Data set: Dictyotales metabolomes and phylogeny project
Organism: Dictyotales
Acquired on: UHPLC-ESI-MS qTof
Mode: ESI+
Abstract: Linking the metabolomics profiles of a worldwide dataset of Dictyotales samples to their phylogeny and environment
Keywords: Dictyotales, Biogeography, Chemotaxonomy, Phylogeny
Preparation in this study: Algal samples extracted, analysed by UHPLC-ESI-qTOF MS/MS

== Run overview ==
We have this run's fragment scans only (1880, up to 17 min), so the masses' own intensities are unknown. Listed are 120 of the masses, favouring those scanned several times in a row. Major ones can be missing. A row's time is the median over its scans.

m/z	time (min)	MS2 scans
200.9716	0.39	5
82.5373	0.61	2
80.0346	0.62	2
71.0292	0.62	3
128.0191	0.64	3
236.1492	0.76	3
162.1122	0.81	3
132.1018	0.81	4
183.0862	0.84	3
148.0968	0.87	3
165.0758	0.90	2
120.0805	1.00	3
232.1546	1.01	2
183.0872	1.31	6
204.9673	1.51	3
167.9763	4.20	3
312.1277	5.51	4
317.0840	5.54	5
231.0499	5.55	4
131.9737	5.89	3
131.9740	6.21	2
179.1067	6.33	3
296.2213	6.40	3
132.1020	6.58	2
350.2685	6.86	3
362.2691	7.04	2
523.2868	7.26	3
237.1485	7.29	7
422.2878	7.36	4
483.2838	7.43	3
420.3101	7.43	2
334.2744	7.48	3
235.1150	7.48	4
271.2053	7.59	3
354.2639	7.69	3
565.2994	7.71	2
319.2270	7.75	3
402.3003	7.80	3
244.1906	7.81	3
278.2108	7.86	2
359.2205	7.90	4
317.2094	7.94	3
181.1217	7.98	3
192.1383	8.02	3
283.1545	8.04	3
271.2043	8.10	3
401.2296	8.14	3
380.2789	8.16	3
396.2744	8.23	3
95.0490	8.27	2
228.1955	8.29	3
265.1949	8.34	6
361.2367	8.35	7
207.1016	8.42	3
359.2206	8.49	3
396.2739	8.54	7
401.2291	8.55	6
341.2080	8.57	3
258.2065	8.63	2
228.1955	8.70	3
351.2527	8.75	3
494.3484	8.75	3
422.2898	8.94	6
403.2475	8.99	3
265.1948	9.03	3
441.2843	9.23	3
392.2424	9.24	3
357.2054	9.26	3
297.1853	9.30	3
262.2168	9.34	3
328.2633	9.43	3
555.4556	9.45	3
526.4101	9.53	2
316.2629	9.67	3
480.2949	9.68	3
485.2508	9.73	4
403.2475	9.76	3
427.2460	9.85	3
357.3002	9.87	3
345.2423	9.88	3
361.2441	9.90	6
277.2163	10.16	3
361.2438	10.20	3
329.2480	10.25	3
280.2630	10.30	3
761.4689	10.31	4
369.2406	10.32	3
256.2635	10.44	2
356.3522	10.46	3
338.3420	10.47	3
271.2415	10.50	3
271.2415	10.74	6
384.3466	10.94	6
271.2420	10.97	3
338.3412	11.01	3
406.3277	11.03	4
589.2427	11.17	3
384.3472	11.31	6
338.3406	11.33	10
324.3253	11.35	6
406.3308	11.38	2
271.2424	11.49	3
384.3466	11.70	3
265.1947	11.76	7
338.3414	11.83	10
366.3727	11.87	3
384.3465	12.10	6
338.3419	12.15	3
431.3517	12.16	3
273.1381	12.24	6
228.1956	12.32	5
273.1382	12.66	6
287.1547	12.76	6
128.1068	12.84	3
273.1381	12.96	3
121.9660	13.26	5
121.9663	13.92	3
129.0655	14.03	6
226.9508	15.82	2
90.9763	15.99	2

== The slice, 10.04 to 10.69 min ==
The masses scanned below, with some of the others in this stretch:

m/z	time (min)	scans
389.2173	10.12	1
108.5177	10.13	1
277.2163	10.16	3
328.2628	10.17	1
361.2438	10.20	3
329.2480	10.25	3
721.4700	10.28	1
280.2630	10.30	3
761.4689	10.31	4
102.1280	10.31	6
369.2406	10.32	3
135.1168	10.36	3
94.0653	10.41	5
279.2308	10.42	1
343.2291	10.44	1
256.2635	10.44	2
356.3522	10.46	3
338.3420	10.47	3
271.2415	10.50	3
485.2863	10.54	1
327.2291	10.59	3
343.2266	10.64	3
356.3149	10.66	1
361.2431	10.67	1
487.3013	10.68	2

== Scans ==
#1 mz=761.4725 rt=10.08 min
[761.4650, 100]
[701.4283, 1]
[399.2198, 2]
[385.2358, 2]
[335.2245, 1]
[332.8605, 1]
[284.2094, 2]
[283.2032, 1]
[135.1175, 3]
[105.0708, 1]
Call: Fragments with one fitting formula: 135.1175 C10H15+, 105.0708 C8H9+.

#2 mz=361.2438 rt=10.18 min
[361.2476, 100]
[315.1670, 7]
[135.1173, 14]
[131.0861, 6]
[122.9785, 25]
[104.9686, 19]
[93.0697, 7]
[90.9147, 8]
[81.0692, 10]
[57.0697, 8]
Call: Fragments with one fitting formula: 135.1173 C10H15+, 131.0861 C10H11+, 93.0697 C7H9+, 57.0697 C4H9+.

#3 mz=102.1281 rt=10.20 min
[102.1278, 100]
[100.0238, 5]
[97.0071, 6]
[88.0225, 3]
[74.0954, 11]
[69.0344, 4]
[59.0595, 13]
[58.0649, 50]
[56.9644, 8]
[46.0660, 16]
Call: Ion C6H16N+, likely [M+H]+ of C6H15N; structure open. Class: Organonitrogen compounds. This scan alone may not settle the call.
Peaks: m/z 46.0660 C2H8N+ (C4H8 lost); m/z 58.0649 C3H8N+ (C3H8 lost); m/z 74.0954 C4H12N+ (C2H4 lost); m/z 102.1278 C6H16N+ precursor
Structure candidates for C6H15N [M+H]+, most likely first: Triethylamine, CCN(CC)CC 0.46; none of these 0.54

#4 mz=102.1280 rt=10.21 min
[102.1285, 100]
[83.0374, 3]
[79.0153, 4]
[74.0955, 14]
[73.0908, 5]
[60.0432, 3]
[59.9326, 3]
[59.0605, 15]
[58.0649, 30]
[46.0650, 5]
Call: Ion C6H16N+, likely [M+H]+ of C6H15N; structure open. Class: Organonitrogen compounds. This scan alone may not settle the call.
Peaks: m/z 46.0650 C2H8N+ (C4H8 lost); m/z 58.0649 C3H8N+ (C3H8 lost); m/z 74.0955 C4H12N+ (C2H4 lost); m/z 102.1285 C6H16N+ precursor
Structure candidates for C6H15N [M+H]+, most likely first: Triethylamine, CCN(CC)CC 0.46; none of these 0.54

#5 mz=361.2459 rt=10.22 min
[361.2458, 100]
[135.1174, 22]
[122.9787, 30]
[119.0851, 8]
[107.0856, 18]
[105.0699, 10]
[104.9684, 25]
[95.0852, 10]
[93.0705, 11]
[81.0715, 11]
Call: Fragments with one fitting formula: 135.1174 C10H15+, 119.0851 C9H11+, 107.0856 C8H11+, 105.0699 C8H9+, 95.0852 C7H11+, 93.0705 C7H9+.

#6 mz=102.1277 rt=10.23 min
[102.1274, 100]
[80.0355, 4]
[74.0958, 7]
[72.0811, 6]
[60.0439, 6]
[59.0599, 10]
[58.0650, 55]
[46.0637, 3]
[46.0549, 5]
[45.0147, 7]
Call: Tentatively Triethylamine, CCN(CC)CC (C6H15N, [M+H]+). Class: Organonitrogen compounds. This scan alone may not settle the call.
Peaks: m/z 58.0650 C3H8N+ (C3H8 lost); m/z 72.0811 C4H10N+ (C2H6 lost); m/z 74.0958 C4H12N+ (C2H4 lost); m/z 102.1274 C6H16N+ precursor
Structure candidates for C6H15N [M+H]+, most likely first: Triethylamine, CCN(CC)CC 0.63; hexylamine, CCCCCCN 0.03; none of these 0.34

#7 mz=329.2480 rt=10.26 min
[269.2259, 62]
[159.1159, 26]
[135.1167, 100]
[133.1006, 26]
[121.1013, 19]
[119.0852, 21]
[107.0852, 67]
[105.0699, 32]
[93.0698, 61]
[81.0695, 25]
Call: Composition C22H33O2+; not identified further. Class: Prenol lipids.
Peaks: m/z 81.0695 C6H9+; m/z 93.0698 C7H9+; m/z 105.0699 C8H9+; m/z 107.0852 C8H11+; m/z 119.0852 C9H11+; m/z 121.1013 C9H13+; m/z 133.1006 C10H13+; m/z 135.1167 C10H15+; m/z 159.1159 C12H15+; m/z 269.2259 C20H29+ (C2H4O2 lost)

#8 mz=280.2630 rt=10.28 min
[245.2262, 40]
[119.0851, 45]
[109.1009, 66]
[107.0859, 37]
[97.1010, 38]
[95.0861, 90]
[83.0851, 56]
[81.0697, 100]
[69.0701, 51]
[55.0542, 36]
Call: Tentatively the lipid FA 18:2 amide (C18H33NO, [M+H]+).
Peaks: m/z 55.0542 C4H7+; m/z 69.0701 C5H9+; m/z 81.0697 C6H9+; m/z 83.0851 C6H11+; m/z 95.0861 C7H11+; m/z 97.1010 C7H13+; m/z 107.0859 C8H11+; m/z 109.1009 C8H13+; m/z 119.0851 C9H11+; m/z 245.2262 C18H29+ (H2O + NH3 lost)

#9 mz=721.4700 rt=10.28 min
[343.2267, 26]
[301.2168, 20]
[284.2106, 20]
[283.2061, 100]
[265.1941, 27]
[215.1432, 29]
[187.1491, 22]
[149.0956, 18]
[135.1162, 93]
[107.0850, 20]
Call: Fragments with one fitting formula: 107.0850 C8H11+.

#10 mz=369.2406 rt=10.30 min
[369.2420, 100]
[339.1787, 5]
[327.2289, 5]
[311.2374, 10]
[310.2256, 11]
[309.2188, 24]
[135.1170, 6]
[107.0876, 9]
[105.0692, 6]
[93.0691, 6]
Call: Composition C24H33O3+; not identified further. This scan alone may not settle the call.

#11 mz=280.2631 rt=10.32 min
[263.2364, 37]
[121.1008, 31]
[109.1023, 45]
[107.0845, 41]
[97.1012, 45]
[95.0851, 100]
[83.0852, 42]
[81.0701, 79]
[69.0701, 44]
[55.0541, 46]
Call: Composition C18H34NO+; not identified further. Class: Fatty Acyls.
Peaks: m/z 55.0541 C4H7+; m/z 69.0701 C5H9+; m/z 81.0701 C6H9+; m/z 83.0852 C6H11+; m/z 95.0851 C7H11+; m/z 97.1012 C7H13+; m/z 107.0845 C8H11+; m/z 109.1023 C8H13+; m/z 121.1008 C9H13+; m/z 263.2364 C18H31O+ (NH3 lost)

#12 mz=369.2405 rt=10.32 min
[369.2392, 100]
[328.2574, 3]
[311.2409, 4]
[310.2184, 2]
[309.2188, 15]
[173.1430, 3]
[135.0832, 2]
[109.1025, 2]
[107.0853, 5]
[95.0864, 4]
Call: Best ion formula, uncertain: C24H33O3+.
Peaks: m/z 95.0864 C7H11+; m/z 107.0853 C8H11+; m/z 309.2188 C22H29O+ (C2H4O2 lost); m/z 369.2392 C24H33O3+ precursor

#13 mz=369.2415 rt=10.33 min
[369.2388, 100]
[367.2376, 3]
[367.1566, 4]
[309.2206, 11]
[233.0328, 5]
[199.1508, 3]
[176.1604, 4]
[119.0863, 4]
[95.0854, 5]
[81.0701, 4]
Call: Neutral losses: C2H4O2 to 309.2206. Fragments with one fitting formula: 119.0863 C9H11+, 95.0854 C7H11+, 81.0701 C6H9+.

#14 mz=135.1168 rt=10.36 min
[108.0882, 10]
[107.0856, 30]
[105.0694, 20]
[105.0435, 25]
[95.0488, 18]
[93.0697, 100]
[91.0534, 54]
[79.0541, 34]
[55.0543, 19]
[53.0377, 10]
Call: Composition C10H15+; not identified further.
Peaks: m/z 53.0377 C4H5+ (C6H10 lost); m/z 55.0543 C4H7+ (C6H8 lost); m/z 79.0541 C6H7+ (C4H8 lost); m/z 91.0534 C7H7+ (C3H8 lost); m/z 93.0697 C7H9+ (C3H6 lost); m/z 105.0694 C8H9+ (C2H6 lost); m/z 107.0856 C8H11+ (C2H4 lost)

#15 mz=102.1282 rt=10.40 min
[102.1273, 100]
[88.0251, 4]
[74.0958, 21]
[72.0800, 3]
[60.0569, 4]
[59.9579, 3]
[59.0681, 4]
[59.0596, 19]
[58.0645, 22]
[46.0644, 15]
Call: Tentatively Triethylamine, CCN(CC)CC (C6H15N, [M+H]+). Class: Organonitrogen compounds. This scan alone may not settle the call.
Peaks: m/z 46.0644 C2H8N+ (C4H8 lost); m/z 58.0645 C3H8N+ (C3H8 lost); m/z 72.0800 C4H10N+ (C2H6 lost); m/z 74.0958 C4H12N+ (C2H4 lost); m/z 102.1273 C6H16N+ precursor
Structure candidates for C6H15N [M+H]+, most likely first: Triethylamine, CCN(CC)CC 0.62; none of these 0.38

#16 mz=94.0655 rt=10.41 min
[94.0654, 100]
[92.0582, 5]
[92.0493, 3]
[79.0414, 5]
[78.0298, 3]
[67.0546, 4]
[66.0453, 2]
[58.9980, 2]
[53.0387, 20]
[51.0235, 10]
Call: Composition C6H8N+; not identified further. Class: Pyridines and derivatives.
Peaks: m/z 51.0235 C4H3+ (C2H5N lost); m/z 53.0387 C4H5+ (C2H3N lost); m/z 67.0546 C5H7+ (HCN lost); m/z 79.0414 C5H5N+•

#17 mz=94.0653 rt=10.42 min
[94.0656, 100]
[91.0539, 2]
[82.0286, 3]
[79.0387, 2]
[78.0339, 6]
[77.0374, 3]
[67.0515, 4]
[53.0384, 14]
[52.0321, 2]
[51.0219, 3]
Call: Composition C6H8N+; not identified further.
Peaks: m/z 51.0219 C4H3+ (C2H5N lost); m/z 53.0384 C4H5+ (C2H3N lost); m/z 77.0374 C6H5+ (NH3 lost); m/z 78.0339 C5H4N+ (CH4 lost); m/z 94.0656 C6H8N+ precursor

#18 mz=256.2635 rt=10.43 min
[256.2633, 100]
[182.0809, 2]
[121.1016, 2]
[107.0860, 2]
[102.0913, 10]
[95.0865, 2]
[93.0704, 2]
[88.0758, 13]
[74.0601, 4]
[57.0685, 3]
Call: Palmitamide, CCCCCCCCCCCCCCCC(N)=O or a close isomer (C16H33NO, [M+H]+). Class: Fatty Acyls.
Peaks: m/z 74.0601 C3H8NO+; m/z 88.0758 C4H10NO+; m/z 93.0704 C7H9+; m/z 95.0865 C7H11+; m/z 102.0913 C5H12NO+; m/z 107.0860 C8H11+; m/z 121.1016 C9H13+; m/z 256.2633 C16H34NO+ precursor
Structure candidates for C16H33NO [M+H]+, most likely first: Palmitamide, CCCCCCCCCCCCCCCC(N)=O 0.39; none of these 0.61

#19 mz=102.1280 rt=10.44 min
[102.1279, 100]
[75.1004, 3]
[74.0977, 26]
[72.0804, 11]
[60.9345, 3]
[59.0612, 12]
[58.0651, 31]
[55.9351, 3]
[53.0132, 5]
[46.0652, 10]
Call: Tentatively Triethylamine, CCN(CC)CC (C6H15N, [M+H]+). Class: Organonitrogen compounds. This scan alone may not settle the call.
Peaks: m/z 46.0652 C2H8N+ (C4H8 lost); m/z 58.0651 C3H8N+ (C3H8 lost); m/z 72.0804 C4H10N+ (C2H6 lost); m/z 102.1279 C6H16N+ precursor
Structure candidates for C6H15N [M+H]+, most likely first: Triethylamine, CCN(CC)CC 0.63; none of these 0.37

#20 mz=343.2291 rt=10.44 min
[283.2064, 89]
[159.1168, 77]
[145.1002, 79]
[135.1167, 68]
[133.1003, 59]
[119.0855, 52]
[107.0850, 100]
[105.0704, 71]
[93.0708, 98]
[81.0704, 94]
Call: Composition C22H31O3+; not identified further.
Peaks: m/z 81.0704 C6H9+; m/z 93.0708 C7H9+; m/z 105.0704 C8H9+; m/z 107.0850 C8H11+; m/z 119.0855 C9H11+; m/z 133.1003 C10H13+; m/z 135.1167 C10H15+; m/z 145.1002 C11H13+; m/z 159.1168 C12H15+; m/z 283.2064 C20H27O+ (C2H4O2 lost)

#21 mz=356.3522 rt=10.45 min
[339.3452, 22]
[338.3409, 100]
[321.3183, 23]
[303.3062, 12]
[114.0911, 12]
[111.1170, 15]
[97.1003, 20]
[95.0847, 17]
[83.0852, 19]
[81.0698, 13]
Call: Ion C22H46NO2+, likely [M+H]+ of C22H45NO2; structure open. Class: Fatty Acyls.
Peaks: m/z 81.0698 C6H9+; m/z 83.0852 C6H11+; m/z 95.0847 C7H11+; m/z 97.1003 C7H13+; m/z 111.1170 C8H15+; m/z 114.0911 C6H12NO+; m/z 303.3062 C22H39+ (2 H2O + NH3 lost); m/z 338.3409 C22H44NO+ (H2O lost)

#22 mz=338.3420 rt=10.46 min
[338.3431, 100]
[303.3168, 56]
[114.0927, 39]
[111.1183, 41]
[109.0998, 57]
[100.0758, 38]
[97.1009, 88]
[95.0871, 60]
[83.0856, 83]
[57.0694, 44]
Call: Elutes with scan 21, and together they fit one molecule, C22H45NO2, as [M+H]+ there and [M+H-H2O]+ here. Going by this scan only: Fragments with one fitting formula: 97.1009 C7H13+, 83.0856 C6H11+, 57.0694 C4H9+.

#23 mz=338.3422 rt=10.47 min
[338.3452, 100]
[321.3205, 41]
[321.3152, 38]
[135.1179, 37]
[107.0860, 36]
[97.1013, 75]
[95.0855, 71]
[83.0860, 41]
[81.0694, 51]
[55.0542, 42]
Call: Elutes with scan 21, and the two masses fit one molecule, C22H45NO2, as [M+H]+ there and [M+H-H2O]+ here. From this scan alone: Neutral losses: NH3 to 321.3152. Formula candidates: C22H44NO+, score 0.83. The first would be C22H43NO as [M+H]+. Assuming C22H44NO+: peaks explained: 321.3152 C22H41O+, 135.1179 C10H15+, 107.0860 C8H11+, 97.1013 C7H13+, 95.0855 C7H11+, 83.0860 C6H11+, 81.0694 C6H9+, 55.0542 C4H7+.

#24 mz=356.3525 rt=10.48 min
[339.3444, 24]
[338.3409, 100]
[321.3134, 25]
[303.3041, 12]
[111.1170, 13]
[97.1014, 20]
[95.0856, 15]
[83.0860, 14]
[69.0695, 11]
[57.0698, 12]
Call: Composition C22H46NO2+; not identified further. Class: Fatty Acyls.
Peaks: m/z 57.0698 C4H9+; m/z 69.0695 C5H9+; m/z 83.0860 C6H11+; m/z 95.0856 C7H11+; m/z 97.1014 C7H13+; m/z 111.1170 C8H15+; m/z 303.3041 C22H39+ (2 H2O + NH3 lost); m/z 321.3134 C22H41O+ (H2O + NH3 lost); m/z 338.3409 C22H44NO+ (H2O lost)

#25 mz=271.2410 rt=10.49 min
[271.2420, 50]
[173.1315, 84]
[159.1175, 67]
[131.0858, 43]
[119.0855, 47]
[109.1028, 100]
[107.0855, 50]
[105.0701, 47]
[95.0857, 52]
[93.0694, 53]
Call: Composition C20H31+; not identified further.
Peaks: m/z 93.0694 C7H9+; m/z 95.0857 C7H11+; m/z 105.0701 C8H9+; m/z 107.0855 C8H11+; m/z 119.0855 C9H11+; m/z 131.0858 C10H11+; m/z 159.1175 C12H15+; m/z 173.1315 C13H17+ (C7H14 lost); m/z 271.2420 C20H31+ precursor

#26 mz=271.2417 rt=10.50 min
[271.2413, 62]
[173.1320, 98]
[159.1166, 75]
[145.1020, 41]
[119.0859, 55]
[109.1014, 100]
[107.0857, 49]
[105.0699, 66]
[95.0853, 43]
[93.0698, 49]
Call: Composition C20H31+; not identified further.
Peaks: m/z 93.0698 C7H9+; m/z 95.0853 C7H11+; m/z 105.0699 C8H9+; m/z 107.0857 C8H11+; m/z 109.1014 C8H13+; m/z 119.0859 C9H11+; m/z 145.1020 C11H13+; m/z 159.1166 C12H15+; m/z 173.1320 C13H17+ (C7H14 lost); m/z 271.2413 C20H31+ precursor

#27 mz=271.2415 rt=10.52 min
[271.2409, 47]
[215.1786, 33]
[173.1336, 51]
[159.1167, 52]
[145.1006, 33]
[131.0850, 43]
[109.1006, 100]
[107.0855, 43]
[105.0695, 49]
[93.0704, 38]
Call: Composition C20H31+; not identified further.
Peaks: m/z 93.0704 C7H9+; m/z 105.0695 C8H9+; m/z 107.0855 C8H11+; m/z 109.1006 C8H13+; m/z 131.0850 C10H11+; m/z 145.1006 C11H13+; m/z 159.1167 C12H15+; m/z 173.1336 C13H17+ (C7H14 lost); m/z 215.1786 C16H23+ (C4H8 lost); m/z 271.2409 C20H31+ precursor

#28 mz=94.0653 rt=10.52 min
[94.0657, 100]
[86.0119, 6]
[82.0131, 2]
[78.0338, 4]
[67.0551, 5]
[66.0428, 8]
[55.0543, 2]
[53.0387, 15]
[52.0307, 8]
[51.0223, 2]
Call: Composition C6H8N+; not identified further.
Peaks: m/z 51.0223 C4H3+ (C2H5N lost); m/z 53.0387 C4H5+ (C2H3N lost); m/z 55.0543 C4H7+ (C2HN lost); m/z 67.0551 C5H7+ (HCN lost); m/z 78.0338 C5H4N+ (CH4 lost); m/z 94.0657 C6H8N+ precursor

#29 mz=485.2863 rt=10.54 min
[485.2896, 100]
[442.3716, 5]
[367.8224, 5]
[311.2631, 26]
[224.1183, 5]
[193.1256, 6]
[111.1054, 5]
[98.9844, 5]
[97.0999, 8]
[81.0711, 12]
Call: Composition C27H42NaO6+; not identified further. Another ion of the same compound would help confirm this.

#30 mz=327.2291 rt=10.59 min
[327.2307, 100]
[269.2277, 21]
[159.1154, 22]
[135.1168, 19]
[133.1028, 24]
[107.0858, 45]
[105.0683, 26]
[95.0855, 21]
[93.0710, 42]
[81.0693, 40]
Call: Composition C20H32NaO2+; not identified further. Another ion of the same compound would help confirm this.
Peaks: m/z 81.0693 C6H9+; m/z 93.0710 C7H9+; m/z 95.0855 C7H11+; m/z 107.0858 C8H11+; m/z 135.1168 C10H15+; m/z 269.2277 C20H29+; m/z 327.2307 C20H32NaO2+ precursor

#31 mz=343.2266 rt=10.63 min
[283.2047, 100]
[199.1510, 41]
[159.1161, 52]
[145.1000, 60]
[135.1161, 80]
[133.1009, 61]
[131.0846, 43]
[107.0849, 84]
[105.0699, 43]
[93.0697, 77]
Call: Composition C22H31O3+; not identified further.
Peaks: m/z 93.0697 C7H9+; m/z 105.0699 C8H9+; m/z 107.0849 C8H11+; m/z 131.0846 C10H11+; m/z 133.1009 C10H13+; m/z 135.1161 C10H15+; m/z 145.1000 C11H13+; m/z 159.1161 C12H15+; m/z 283.2047 C20H27O+ (C2H4O2 lost)

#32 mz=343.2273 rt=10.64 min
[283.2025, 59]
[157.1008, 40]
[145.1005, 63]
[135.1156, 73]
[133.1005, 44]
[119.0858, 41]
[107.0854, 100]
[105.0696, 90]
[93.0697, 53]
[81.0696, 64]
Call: Composition C22H31O3+; not identified further.
Peaks: m/z 81.0696 C6H9+; m/z 93.0697 C7H9+; m/z 105.0696 C8H9+; m/z 107.0854 C8H11+; m/z 119.0858 C9H11+; m/z 133.1005 C10H13+; m/z 135.1156 C10H15+; m/z 145.1005 C11H13+; m/z 157.1008 C12H13+

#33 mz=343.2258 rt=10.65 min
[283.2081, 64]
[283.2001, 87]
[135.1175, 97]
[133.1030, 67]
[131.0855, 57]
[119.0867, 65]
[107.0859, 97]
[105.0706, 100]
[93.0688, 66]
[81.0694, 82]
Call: Composition C22H31O3+; not identified further.

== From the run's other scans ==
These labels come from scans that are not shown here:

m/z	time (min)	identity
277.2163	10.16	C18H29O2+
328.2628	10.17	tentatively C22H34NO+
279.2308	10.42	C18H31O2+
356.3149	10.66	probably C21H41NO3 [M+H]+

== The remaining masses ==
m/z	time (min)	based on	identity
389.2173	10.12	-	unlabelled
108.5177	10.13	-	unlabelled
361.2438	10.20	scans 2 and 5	unlabelled
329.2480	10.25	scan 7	C22H33O2+
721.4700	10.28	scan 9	unlabelled
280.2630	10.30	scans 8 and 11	tentatively FA 18:2 amide, C18H33NO [M+H]+
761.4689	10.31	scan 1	unlabelled
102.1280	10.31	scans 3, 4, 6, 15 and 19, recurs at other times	tentatively Triethylamine, C6H15N [M+H]+, usually a lab contaminant (perhaps background, or a peak's tail)
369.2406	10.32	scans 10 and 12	probably C24H33O3+
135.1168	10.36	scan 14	C10H15+
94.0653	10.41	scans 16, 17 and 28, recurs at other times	C6H8N+ (perhaps background, or a peak's tail)
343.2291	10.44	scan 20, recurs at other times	C22H31O3+ (perhaps background, or a peak's tail)
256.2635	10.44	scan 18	Palmitamide or an isomer, C16H33NO [M+H]+, usually a lab contaminant
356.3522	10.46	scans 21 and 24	probably C22H45NO2 [M+H]+
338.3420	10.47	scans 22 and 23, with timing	probably [M+H-H2O]+ of the molecule that gives 356.3522 (C22H45NO2)
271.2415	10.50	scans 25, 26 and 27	C20H31+
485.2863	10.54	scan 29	probably C27H42NaO6+
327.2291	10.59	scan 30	probably C20H32NaO2+
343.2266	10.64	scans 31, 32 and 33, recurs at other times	C22H31O3+ (perhaps background, or a peak's tail)
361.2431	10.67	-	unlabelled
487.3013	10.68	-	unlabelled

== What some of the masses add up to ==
- At 10.46 min, 2 masses probably come from one molecule, C22H45NO2: 356.3522 [M+H]+ and 338.3420 [M+H-H2O]+.